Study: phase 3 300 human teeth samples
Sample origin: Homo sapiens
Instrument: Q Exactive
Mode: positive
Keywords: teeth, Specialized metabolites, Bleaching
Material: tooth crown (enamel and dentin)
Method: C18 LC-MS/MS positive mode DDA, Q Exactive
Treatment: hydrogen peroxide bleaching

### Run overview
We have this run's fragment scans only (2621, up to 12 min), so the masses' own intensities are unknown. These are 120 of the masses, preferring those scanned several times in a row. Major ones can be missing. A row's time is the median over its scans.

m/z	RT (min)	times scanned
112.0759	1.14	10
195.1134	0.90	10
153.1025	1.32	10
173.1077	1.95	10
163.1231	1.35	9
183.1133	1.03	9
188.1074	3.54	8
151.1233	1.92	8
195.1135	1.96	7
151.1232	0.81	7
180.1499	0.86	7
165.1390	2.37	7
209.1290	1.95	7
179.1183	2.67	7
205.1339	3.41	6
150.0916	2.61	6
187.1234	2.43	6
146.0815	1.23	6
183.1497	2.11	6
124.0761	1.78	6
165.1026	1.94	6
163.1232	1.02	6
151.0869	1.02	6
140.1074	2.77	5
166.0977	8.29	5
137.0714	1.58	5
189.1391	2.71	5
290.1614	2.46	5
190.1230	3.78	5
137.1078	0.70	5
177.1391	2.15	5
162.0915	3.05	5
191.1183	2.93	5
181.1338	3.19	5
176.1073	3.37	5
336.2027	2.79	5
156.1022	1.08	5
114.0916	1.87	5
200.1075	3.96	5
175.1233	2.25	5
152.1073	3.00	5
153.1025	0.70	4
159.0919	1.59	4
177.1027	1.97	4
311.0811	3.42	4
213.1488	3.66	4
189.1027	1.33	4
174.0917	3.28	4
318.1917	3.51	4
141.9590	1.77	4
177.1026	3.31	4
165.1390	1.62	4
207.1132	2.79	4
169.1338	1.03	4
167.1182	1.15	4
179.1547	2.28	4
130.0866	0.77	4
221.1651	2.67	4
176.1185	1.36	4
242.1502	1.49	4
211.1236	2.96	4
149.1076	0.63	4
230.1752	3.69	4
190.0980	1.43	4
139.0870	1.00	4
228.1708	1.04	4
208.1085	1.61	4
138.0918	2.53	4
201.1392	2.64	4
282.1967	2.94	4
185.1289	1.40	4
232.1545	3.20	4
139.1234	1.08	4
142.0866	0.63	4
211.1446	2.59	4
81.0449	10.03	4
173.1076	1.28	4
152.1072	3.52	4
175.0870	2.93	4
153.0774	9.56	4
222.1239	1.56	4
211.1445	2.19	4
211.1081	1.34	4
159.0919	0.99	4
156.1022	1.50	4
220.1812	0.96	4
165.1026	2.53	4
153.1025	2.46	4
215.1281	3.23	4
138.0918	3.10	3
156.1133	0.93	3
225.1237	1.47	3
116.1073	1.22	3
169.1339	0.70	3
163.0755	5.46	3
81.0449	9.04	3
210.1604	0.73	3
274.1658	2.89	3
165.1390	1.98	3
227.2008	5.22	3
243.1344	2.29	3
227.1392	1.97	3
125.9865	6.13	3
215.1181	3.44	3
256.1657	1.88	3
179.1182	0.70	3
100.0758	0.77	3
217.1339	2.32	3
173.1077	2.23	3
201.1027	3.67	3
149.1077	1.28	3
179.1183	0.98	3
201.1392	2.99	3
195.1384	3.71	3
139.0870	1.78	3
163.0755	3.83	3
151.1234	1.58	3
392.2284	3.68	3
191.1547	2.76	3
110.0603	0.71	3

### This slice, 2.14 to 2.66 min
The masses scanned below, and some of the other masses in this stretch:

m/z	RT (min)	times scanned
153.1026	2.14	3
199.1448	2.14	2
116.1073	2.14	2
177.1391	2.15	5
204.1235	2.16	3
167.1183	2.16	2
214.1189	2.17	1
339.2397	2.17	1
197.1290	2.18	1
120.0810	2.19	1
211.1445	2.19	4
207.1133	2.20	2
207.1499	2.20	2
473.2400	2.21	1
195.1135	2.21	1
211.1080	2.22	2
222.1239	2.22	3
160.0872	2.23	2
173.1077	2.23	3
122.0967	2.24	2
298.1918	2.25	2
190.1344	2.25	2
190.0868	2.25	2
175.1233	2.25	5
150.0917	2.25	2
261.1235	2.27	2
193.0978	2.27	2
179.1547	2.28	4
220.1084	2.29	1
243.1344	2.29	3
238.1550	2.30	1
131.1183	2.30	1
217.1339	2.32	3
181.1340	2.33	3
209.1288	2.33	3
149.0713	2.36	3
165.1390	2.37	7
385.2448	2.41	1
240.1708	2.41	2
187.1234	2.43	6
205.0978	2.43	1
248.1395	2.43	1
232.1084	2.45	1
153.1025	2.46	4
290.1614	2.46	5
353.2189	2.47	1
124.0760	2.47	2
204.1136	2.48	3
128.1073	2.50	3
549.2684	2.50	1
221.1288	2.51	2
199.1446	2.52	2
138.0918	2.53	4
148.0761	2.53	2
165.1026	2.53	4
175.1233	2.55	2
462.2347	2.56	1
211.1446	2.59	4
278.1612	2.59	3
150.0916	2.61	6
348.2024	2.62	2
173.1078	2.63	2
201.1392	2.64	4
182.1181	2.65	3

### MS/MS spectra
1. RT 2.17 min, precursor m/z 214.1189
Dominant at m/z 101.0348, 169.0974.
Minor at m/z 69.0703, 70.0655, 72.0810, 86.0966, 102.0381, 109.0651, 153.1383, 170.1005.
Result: Likely formula C9H15N3O3 ([M+H]+, ion C9H16N3O3+). (p = 0.93). Class: Carboxylic acids and derivatives.
Peaks: 69.0703 C5H9+; 70.0655 C4H8N+; 101.0348 C3H5N2O2+; 169.0974 C8H13N2O2+

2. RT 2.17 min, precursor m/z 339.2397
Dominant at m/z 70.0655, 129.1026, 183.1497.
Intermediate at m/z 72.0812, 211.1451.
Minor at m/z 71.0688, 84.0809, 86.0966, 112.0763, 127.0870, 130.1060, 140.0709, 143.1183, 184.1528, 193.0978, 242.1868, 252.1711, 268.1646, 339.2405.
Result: Likely formula C17H30N4O3 ([M+H]+, ion C17H31N4O3+). (p = 0.95). Class: Carboxylic acids and derivatives.
Peaks: 70.0655 C4H8N+; 72.0812 C4H10N+; 86.0966 C5H12N+; 129.1026 C6H13N2O+; 183.1497 C10H19N2O+; 211.1451 C11H19N2O2+; 242.1868 C12H24N3O2+; 252.1711 C13H22N3O2+; 339.2405 C17H31N4O3+ precursor

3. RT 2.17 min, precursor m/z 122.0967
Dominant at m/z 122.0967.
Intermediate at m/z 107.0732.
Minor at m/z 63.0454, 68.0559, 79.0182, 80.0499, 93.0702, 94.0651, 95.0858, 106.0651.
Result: Composition C8H12N+; not identified further. (p = 1.00).
Peaks: 80.0499 C5H6N+; 93.0702 C7H9+; 94.0651 C6H8N+; 95.0858 C7H11+; 106.0651 C7H8N+; 107.0732 C7H9N+•; 122.0967 C8H12N+ precursor

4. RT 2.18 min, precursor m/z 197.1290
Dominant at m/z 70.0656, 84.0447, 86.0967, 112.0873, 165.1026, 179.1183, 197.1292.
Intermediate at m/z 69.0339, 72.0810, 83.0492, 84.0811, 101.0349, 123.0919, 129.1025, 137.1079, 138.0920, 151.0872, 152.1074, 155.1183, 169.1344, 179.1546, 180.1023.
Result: Composition C10H17N2O2+; not identified further. (p = 0.98).
Peaks: 69.0339 C4H5O+; 70.0656 C4H8N+; 72.0810 C4H10N+; 83.0492 C5H7O+; 84.0447 C4H6NO+; 84.0811 C5H10N+; 86.0967 C5H12N+; 101.0349 C3H5N2O2+; 123.0919 C7H11N2+; 129.1025 C6H13N2O+; 137.1079 C8H13N2+; 138.0920 C8H12NO+; 151.0872 C8H11N2O+; 152.1074 C9H14NO+; 155.1183 C8H15N2O+; 165.1026 C9H13N2O+; 169.1344 C9H17N2O+; 179.1183 C10H15N2O+; 180.1023 C10H14NO2+; 197.1292 C10H17N2O2+ precursor

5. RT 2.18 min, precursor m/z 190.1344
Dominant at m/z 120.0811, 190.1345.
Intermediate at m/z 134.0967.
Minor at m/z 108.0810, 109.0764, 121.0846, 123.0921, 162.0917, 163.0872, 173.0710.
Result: Composition C11H16N3+; not identified further. (p = 0.94).
Peaks: 108.0810 C7H10N+; 120.0811 C8H10N+; 134.0967 C9H12N+; 190.1345 C11H16N3+ precursor

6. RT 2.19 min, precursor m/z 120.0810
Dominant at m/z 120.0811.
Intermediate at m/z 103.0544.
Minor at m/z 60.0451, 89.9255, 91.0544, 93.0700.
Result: Composition C8H10N+; not identified further. (p = 1.00).
Peaks: 91.0544 C7H7+; 93.0700 C7H9+; 103.0544 C8H7+; 120.0811 C8H10N+ precursor

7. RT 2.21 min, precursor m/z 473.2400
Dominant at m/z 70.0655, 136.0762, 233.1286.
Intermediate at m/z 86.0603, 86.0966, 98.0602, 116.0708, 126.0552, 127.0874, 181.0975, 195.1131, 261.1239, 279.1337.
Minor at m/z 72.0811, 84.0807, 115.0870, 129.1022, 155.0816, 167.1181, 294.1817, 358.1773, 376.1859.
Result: Likely formula C24H32N4O6 ([M+H]+, ion C24H33N4O6+). (p = 0.99). Class: Polypeptides.
Peaks: 70.0655 C4H8N+; 72.0811 C4H10N+; 84.0807 C5H10N+; 86.0603 C4H8NO+; 86.0966 C5H12N+; 98.0602 C5H8NO+; 115.0870 C5H11N2O+; 116.0708 C5H10NO2+; 126.0552 C6H8NO2+; 127.0874 C6H11N2O+; 129.1022 C6H13N2O+; 136.0762 C8H10NO+; 155.0816 C7H11N2O2+; 167.1181 C9H15N2O+; 181.0975 C9H13N2O2+; 195.1131 C10H15N2O2+; 233.1286 C13H17N2O2+; 261.1239 C14H17N2O3+; 279.1337 C14H19N2O4+; 294.1817 C15H24N3O3+; 358.1773 C19H24N3O4+
Candidates for C24H32N4O6 [M+H]+, with the chance of each: O=C(O)C1CCCN1C(=O)C(Cc1ccc(O)cc1)NC(=O)C1CCCN1C(=O)C1CCCN1 (in silico), p=0.13; something else, p=0.87

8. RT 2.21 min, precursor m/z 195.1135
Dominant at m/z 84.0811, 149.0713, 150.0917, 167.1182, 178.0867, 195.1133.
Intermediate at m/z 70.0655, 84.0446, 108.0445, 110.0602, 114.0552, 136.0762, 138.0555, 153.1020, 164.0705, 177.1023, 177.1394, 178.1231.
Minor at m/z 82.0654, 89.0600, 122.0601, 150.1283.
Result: Composition C10H15N2O2+; not identified further. (p = 0.92).
Peaks: 70.0655 C4H8N+; 82.0654 C5H8N+; 84.0446 C4H6NO+; 84.0811 C5H10N+; 108.0445 C6H6NO+; 110.0602 C6H8NO+; 114.0552 C5H8NO2+; 122.0601 C7H8NO+; 136.0762 C8H10NO+; 138.0555 C7H8NO2+; 149.0713 C8H9N2O+; 150.0917 C9H12NO+; 153.1020 C8H13N2O+; 164.0705 C9H10NO2+; 167.1182 C9H15N2O+; 177.1023 C10H13N2O+; 178.0867 C10H12NO2+; 195.1133 C10H15N2O2+ precursor

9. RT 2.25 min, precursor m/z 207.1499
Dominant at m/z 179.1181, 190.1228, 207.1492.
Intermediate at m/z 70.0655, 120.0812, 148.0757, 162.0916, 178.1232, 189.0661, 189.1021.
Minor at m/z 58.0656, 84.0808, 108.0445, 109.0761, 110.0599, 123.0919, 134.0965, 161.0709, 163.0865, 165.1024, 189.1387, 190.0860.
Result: Composition C12H19N2O+; not identified further. (p = 0.91).
Peaks: 58.0656 C3H8N+; 70.0655 C4H8N+; 84.0808 C5H10N+; 108.0445 C6H6NO+; 109.0761 C6H9N2+; 110.0599 C6H8NO+; 120.0812 C8H10N+; 123.0919 C7H11N2+; 134.0965 C9H12N+; 148.0757 C9H10NO+; 162.0916 C10H12NO+; 163.0865 C9H11N2O+; 165.1024 C9H13N2O+; 178.1232 C11H16NO+; 179.1181 C10H15N2O+; 189.1387 C12H17N2+; 190.1228 C12H16NO+; 207.1492 C12H19N2O+ precursor

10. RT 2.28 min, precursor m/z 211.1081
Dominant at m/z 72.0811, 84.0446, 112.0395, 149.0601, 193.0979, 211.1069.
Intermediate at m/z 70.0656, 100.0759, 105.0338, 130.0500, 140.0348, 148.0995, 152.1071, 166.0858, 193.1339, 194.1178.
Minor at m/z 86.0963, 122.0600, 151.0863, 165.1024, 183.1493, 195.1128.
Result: Composition C10H15N2O3+; not identified further. (p = 1.00).
Peaks: 70.0656 C4H8N+; 72.0811 C4H10N+; 84.0446 C4H6NO+; 86.0963 C5H12N+; 100.0759 C5H10NO+; 105.0338 C7H5O+; 112.0395 C5H6NO2+; 122.0600 C7H8NO+; 130.0500 C5H8NO3+; 140.0348 C6H6NO3+; 148.0995 C9H12N2+•; 149.0601 C9H9O2+; 151.0863 C8H11N2O+; 152.1071 C9H14NO+; 165.1024 C9H13N2O+; 166.0858 C9H12NO2+; 193.0979 C10H13N2O2+; 211.1069 C10H15N2O3+ precursor

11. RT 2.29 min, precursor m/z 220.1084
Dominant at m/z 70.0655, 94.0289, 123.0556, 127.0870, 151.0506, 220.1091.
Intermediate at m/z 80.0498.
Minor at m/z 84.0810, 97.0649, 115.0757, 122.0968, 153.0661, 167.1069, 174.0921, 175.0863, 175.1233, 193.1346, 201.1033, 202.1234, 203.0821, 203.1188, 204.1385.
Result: Likely formula C11H13N3O2 ([M+H]+, ion C11H14N3O2+). (p = 0.85). Class: Carboxylic acids and derivatives.
Peaks: 70.0655 C4H8N+; 80.0498 C5H6N+; 84.0810 C5H10N+; 94.0289 C5H4NO+; 122.0968 C8H12N+; 123.0556 C6H7N2O+; 127.0870 C6H11N2O+; 151.0506 C7H7N2O2+; 153.0661 C7H9N2O2+; 175.0863 C10H11N2O+; 220.1091 C11H14N3O2+ precursor
Candidates for C11H13N3O2 [M+H]+, with the chance of each: O=C(c1ccc[nH]1)N1CC(=O)N(C2CC2)C1 (in silico), p=0.13; something else, p=0.87

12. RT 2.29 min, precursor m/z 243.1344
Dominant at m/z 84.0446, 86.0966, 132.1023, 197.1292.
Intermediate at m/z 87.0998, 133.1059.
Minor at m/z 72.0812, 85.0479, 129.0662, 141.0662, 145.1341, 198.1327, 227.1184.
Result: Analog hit: Pyroglutamylvaline | CC(C)C(NC(=O)C1CCC(=O)N1)C(=O)O | [M+H]+ | delta +14.0157 | +CH2. That gives C11H18N2O4 ([M+H]+). Suggests one more CH2 (methylated form or homolog). Treat the relationship as a lead only.
Peaks: 72.0812 C4H10N+; 84.0446 C4H6NO+; 86.0966 C5H12N+; 129.0662 C5H9N2O2+; 132.1023 C6H14NO2+; 197.1292 C10H17N2O2+

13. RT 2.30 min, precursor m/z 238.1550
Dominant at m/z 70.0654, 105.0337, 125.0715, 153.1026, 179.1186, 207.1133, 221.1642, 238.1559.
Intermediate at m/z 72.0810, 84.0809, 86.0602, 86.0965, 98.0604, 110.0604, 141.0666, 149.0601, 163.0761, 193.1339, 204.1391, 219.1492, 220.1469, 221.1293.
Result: Tentative composition C12H20N3O2+. Another ion of the same compound would help confirm this. (p = 0.83).
Peaks: 70.0654 C4H8N+; 72.0810 C4H10N+; 84.0809 C5H10N+; 86.0602 C4H8NO+; 86.0965 C5H12N+; 98.0604 C5H8NO+; 105.0337 C7H5O+; 110.0604 C6H8NO+; 125.0715 C6H9N2O+; 141.0666 C6H9N2O2+; 149.0601 C9H9O2+; 153.1026 C8H13N2O+; 163.0761 C10H11O2+; 179.1186 C10H15N2O+; 193.1339 C11H17N2O+; 207.1133 C11H15N2O2+; 221.1293 C12H17N2O2+; 238.1559 C12H20N3O2+ precursor

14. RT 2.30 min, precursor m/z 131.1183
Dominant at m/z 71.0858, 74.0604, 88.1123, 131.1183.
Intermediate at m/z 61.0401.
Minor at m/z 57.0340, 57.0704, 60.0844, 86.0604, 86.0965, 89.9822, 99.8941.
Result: Likely formula C6H14N2O ([M+H]+, ion C6H15N2O+). (p = 0.98). Class: Organic carbonic acids and derivatives.
Peaks: 57.0340 C3H5O+; 57.0704 C4H9+; 71.0858 C5H11+; 74.0604 C3H8NO+; 86.0604 C4H8NO+; 86.0965 C5H12N+; 88.1123 C5H14N+; 131.1183 C6H15N2O+ precursor
Candidates for C6H14N2O [M+H]+, with the chance of each: pentylurea, CCCCCNC(N)=O, p=0.21; 3-methylbutylurea, CC(C)CCNC(N)=O, p=0.04; something else, p=0.75

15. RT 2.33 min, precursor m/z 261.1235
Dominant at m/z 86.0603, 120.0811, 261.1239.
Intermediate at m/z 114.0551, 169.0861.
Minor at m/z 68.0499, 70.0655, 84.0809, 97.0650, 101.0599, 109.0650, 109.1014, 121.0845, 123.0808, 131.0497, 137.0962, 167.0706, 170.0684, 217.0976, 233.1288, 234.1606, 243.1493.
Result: Composition C14H17N2O3+; not identified further. (p = 1.00). Class: Carboxylic acids and derivatives.
Peaks: 70.0655 C4H8N+; 86.0603 C4H8NO+; 97.0650 C6H9O+; 101.0599 C5H9O2+; 109.0650 C7H9O+; 109.1014 C8H13+; 114.0551 C5H8NO2+; 120.0811 C8H10N+; 123.0808 C8H11O+; 131.0497 C9H7O+; 167.0706 C9H11O3+; 169.0861 C9H13O3+; 217.0976 C12H13N2O2+; 233.1288 C13H17N2O2+; 261.1239 C14H17N2O3+ precursor

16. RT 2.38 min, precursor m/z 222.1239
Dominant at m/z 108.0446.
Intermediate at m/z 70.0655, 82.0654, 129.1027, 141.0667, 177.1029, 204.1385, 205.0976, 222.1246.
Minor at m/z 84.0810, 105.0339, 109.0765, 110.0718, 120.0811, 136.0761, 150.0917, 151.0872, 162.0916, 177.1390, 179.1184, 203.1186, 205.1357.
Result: Likely formula C11H15N3O2 ([M+H]+, ion C11H16N3O2+). (p = 0.85).
Peaks: 70.0655 C4H8N+; 82.0654 C5H8N+; 84.0810 C5H10N+; 105.0339 C7H5O+; 108.0446 C6H6NO+; 109.0765 C6H9N2+; 110.0718 C5H8N3+; 120.0811 C8H10N+; 129.1027 C6H13N2O+; 136.0761 C8H10NO+; 141.0667 C6H9N2O2+; 150.0917 C9H12NO+; 151.0872 C8H11N2O+; 162.0916 C10H12NO+; 177.1029 C10H13N2O+; 179.1184 C10H15N2O+; 205.0976 C11H13N2O2+; 222.1246 C11H16N3O2+ precursor

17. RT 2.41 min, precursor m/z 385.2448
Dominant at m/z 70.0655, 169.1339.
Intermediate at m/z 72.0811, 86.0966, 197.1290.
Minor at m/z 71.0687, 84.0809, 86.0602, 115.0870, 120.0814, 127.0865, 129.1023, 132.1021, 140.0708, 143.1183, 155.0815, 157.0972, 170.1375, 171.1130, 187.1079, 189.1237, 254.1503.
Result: Likely formula C18H32N4O5 ([M+H]+, ion C18H33N4O5+). (p = 0.99). Class: Polypeptides.
Peaks: 70.0655 C4H8N+; 72.0811 C4H10N+; 86.0602 C4H8NO+; 86.0966 C5H12N+; 115.0870 C5H11N2O+; 140.0708 C7H10NO2+; 155.0815 C7H11N2O2+; 157.0972 C7H13N2O2+; 169.1339 C9H17N2O+; 187.1079 C8H15N2O3+; 189.1237 C8H17N2O3+; 197.1290 C10H17N2O2+; 254.1503 C12H20N3O3+

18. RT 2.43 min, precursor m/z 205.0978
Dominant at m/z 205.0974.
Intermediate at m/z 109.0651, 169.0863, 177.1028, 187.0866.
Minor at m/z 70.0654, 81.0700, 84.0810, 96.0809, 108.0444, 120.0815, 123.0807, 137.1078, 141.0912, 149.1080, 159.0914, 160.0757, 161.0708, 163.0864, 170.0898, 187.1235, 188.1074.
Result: Composition C11H13N2O2+; not identified further. (p = 0.96).
Peaks: 70.0654 C4H8N+; 81.0700 C6H9+; 84.0810 C5H10N+; 96.0809 C6H10N+; 108.0444 C6H6NO+; 109.0651 C7H9O+; 120.0815 C8H10N+; 123.0807 C8H11O+; 149.1080 C9H13N2+; 159.0914 C10H11N2+; 160.0757 C10H10NO+; 161.0708 C9H9N2O+; 163.0864 C9H11N2O+; 177.1028 C10H13N2O+; 187.0866 C11H11N2O+; 205.0974 C11H13N2O2+ precursor

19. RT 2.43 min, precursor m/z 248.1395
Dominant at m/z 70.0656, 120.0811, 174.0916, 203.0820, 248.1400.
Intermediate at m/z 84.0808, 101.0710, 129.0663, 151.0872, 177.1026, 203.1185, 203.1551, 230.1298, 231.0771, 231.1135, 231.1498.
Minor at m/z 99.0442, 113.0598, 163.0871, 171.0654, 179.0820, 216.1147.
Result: Tentative composition C13H18N3O2+. (p = 0.82).
Peaks: 70.0656 C4H8N+; 84.0808 C5H10N+; 99.0442 C5H7O2+; 101.0710 C4H9N2O+; 113.0598 C6H9O2+; 120.0811 C8H10N+; 129.0663 C5H9N2O2+; 151.0872 C8H11N2O+; 163.0871 C9H11N2O+; 174.0916 C11H12NO+; 177.1026 C10H13N2O+; 179.0820 C9H11N2O2+; 203.0820 C11H11N2O2+; 203.1185 C12H15N2O+; 230.1298 C13H16N3O+; 231.1135 C13H15N2O2+; 248.1400 C13H18N3O2+ precursor

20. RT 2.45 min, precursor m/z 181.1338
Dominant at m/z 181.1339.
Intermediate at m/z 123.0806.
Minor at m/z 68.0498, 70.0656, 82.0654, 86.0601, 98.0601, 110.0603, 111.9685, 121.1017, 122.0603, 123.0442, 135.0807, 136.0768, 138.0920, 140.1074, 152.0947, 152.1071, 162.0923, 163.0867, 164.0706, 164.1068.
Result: Composition C10H17N2O+; not identified further. (p = 0.99).
Peaks: 68.0498 C4H6N+; 70.0656 C4H8N+; 82.0654 C5H8N+; 86.0601 C4H8NO+; 98.0601 C5H8NO+; 110.0603 C6H8NO+; 121.1017 C9H13+; 122.0603 C7H8NO+; 123.0806 C8H11O+; 135.0807 C9H11O+; 136.0768 C8H10NO+; 138.0920 C8H12NO+; 140.1074 C8H14NO+; 152.0947 C8H12N2O+•; 152.1071 C9H14NO+; 164.1068 C10H14NO+; 181.1339 C10H17N2O+ precursor

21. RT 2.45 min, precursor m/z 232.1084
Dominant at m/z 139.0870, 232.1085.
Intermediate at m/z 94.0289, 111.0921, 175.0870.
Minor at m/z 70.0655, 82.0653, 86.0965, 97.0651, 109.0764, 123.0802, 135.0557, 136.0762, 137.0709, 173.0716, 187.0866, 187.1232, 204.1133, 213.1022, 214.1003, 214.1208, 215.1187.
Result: Likely formula C12H13N3O2 ([M+H]+, ion C12H14N3O2+). (p = 0.96).
Peaks: 70.0655 C4H8N+; 82.0653 C5H8N+; 94.0289 C5H4NO+; 97.0651 C6H9O+; 109.0764 C6H9N2+; 111.0921 C6H11N2+; 123.0802 C8H11O+; 135.0557 C7H7N2O+; 136.0762 C8H10NO+; 137.0709 C7H9N2O+; 139.0870 C7H11N2O+; 173.0716 C10H9N2O+; 175.0870 C10H11N2O+; 187.0866 C11H11N2O+; 204.1133 C11H14N3O+; 232.1085 C12H14N3O2+ precursor

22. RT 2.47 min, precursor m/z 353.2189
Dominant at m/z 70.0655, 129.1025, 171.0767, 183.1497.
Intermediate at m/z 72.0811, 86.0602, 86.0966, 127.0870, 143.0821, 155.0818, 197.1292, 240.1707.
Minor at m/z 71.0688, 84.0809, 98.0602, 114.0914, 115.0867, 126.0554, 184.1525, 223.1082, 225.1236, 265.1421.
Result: Likely formula C17H28N4O4 ([M+H]+, ion C17H29N4O4+). (p = 0.99). Class: Carboxylic acids and derivatives.
Peaks: 70.0655 C4H8N+; 72.0811 C4H10N+; 84.0809 C5H10N+; 86.0602 C4H8NO+; 86.0966 C5H12N+; 98.0602 C5H8NO+; 114.0914 C6H12NO+; 115.0867 C5H11N2O+; 126.0554 C6H8NO2+; 127.0870 C6H11N2O+; 129.1025 C6H13N2O+; 143.0821 C6H11N2O2+; 155.0818 C7H11N2O2+; 171.0767 C7H11N2O3+; 183.1497 C10H19N2O+; 197.1292 C10H17N2O2+; 225.1236 C11H17N2O3+; 240.1707 C12H22N3O2+

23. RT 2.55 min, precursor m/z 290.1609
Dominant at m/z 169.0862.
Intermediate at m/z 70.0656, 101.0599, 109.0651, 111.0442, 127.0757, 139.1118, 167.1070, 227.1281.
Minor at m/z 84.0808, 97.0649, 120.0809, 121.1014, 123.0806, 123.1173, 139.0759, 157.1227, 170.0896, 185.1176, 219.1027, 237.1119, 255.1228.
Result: Likely formula C13H20O6 ([M+NH4]+, ion C13H24NO6+). (p = 0.91).
Peaks: 97.0649 C6H9O+; 101.0599 C5H9O2+; 109.0651 C7H9O+; 111.0442 C6H7O2+; 121.1014 C9H13+; 123.0806 C8H11O+; 127.0757 C7H11O2+; 139.1118 C9H15O+; 157.1227 C9H17O2+; 167.1070 C10H15O2+; 169.0862 C9H13O3+; 185.1176 C10H17O3+; 219.1027 C13H15O3+; 227.1281 C12H19O4+; 237.1119 C13H17O4+
Candidates for C13H20O6 [M+NH4]+, with the chance of each: 6,8-dioxotridecanedioic acid, O=C(O)CCCCC(=O)CC(=O)CCCCC(=O)O, p=0.05; CCC1CC(=O)OC(C)CC(=O)OC(C)CC(=O)O1, p=0.03; CC(C)(CC(=O)CC(=O)CC(C)(C)C(=O)O)C(=O)O (in silico), p=0.03; something else, p=0.89

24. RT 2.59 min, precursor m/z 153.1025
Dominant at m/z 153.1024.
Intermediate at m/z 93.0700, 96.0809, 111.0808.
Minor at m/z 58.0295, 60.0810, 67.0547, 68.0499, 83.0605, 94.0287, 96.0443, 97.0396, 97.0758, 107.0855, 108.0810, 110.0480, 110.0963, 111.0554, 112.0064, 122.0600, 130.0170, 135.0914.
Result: Composition C8H13N2O+; not identified further. (p = 1.00).
Peaks: 58.0295 C2H4NO+; 60.0810 C3H10N+; 67.0547 C5H7+; 68.0499 C4H6N+; 83.0605 C4H7N2+; 93.0700 C7H9+; 94.0287 C5H4NO+; 96.0443 C5H6NO+; 96.0809 C6H10N+; 97.0396 C4H5N2O+; 97.0758 C5H9N2+; 108.0810 C7H10N+; 110.0963 C7H12N+; 111.0554 C5H7N2O+; 111.0808 C7H11O+; 122.0600 C7H8NO+; 135.0914 C8H11N2+; 153.1024 C8H13N2O+ precursor

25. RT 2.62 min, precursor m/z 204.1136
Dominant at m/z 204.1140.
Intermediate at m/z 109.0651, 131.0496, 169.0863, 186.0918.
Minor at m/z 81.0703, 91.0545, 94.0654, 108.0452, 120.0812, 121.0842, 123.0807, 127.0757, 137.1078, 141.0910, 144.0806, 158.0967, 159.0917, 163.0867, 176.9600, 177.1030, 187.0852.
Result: Composition C11H14N3O+; not identified further. (p = 0.91).
Peaks: 81.0703 C6H9+; 91.0545 C7H7+; 94.0654 C6H8N+; 108.0452 C6H6NO+; 109.0651 C7H9O+; 120.0812 C8H10N+; 123.0807 C8H11O+; 131.0496 C9H7O+; 137.1078 C8H13N2+; 144.0806 C10H10N+; 159.0917 C10H11N2+; 163.0867 C9H11N2O+; 177.1030 C10H13N2O+; 204.1140 C11H14N3O+ precursor

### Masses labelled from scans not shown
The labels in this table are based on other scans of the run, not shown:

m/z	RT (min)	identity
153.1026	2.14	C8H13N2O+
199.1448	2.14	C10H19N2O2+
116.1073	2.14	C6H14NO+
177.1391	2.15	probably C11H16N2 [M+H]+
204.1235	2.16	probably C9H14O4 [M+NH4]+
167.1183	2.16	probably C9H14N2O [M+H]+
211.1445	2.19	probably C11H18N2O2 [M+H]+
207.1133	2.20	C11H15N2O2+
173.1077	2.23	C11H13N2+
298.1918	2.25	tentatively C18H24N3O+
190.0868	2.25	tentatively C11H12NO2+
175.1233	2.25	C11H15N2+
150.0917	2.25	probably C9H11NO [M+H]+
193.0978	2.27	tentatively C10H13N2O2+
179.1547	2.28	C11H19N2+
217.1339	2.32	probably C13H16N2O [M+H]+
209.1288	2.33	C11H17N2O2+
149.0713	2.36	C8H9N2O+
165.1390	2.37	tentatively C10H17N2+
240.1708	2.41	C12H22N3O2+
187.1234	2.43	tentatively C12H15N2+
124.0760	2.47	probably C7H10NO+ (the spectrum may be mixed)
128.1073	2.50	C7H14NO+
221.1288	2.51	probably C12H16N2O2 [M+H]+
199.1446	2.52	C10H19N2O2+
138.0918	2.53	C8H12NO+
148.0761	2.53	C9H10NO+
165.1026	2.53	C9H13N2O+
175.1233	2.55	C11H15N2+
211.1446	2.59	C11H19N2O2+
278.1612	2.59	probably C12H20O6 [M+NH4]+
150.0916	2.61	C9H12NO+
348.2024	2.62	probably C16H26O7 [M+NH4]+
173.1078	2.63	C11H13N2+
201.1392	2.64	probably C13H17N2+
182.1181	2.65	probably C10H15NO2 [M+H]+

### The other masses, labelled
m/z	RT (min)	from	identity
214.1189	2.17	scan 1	probably C9H15N3O3 [M+H]+
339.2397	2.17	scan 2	probably C17H30N4O3 [M+H]+
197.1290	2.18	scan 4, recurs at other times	C10H17N2O2+ (perhaps background, or a peak's tail)
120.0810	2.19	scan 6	C8H10N+
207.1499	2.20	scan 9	C12H19N2O+
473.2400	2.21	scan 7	probably C24H32N4O6 [M+H]+
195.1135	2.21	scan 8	C10H15N2O2+
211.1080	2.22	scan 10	C10H15N2O3+
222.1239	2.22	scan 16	probably C11H15N3O2 [M+H]+
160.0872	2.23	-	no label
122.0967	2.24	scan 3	C8H12N+
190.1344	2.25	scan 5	C11H16N3+
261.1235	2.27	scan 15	C14H17N2O3+
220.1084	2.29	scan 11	probably C11H13N3O2 [M+H]+
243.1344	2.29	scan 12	probably C11H18N2O4 [M+H]+
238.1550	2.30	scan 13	tentatively C12H20N3O2+
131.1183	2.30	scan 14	probably C6H14N2O [M+H]+
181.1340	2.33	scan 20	C10H17N2O+
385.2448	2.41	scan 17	probably C18H32N4O5 [M+H]+
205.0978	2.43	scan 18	C11H13N2O2+
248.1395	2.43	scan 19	tentatively C13H18N3O2+
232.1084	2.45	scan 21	probably C12H13N3O2 [M+H]+
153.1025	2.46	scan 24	C8H13N2O+
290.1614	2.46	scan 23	probably C13H20O6 [M+NH4]+
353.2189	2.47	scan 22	probably C17H28N4O4 [M+H]+
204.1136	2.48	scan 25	C11H14N3O+
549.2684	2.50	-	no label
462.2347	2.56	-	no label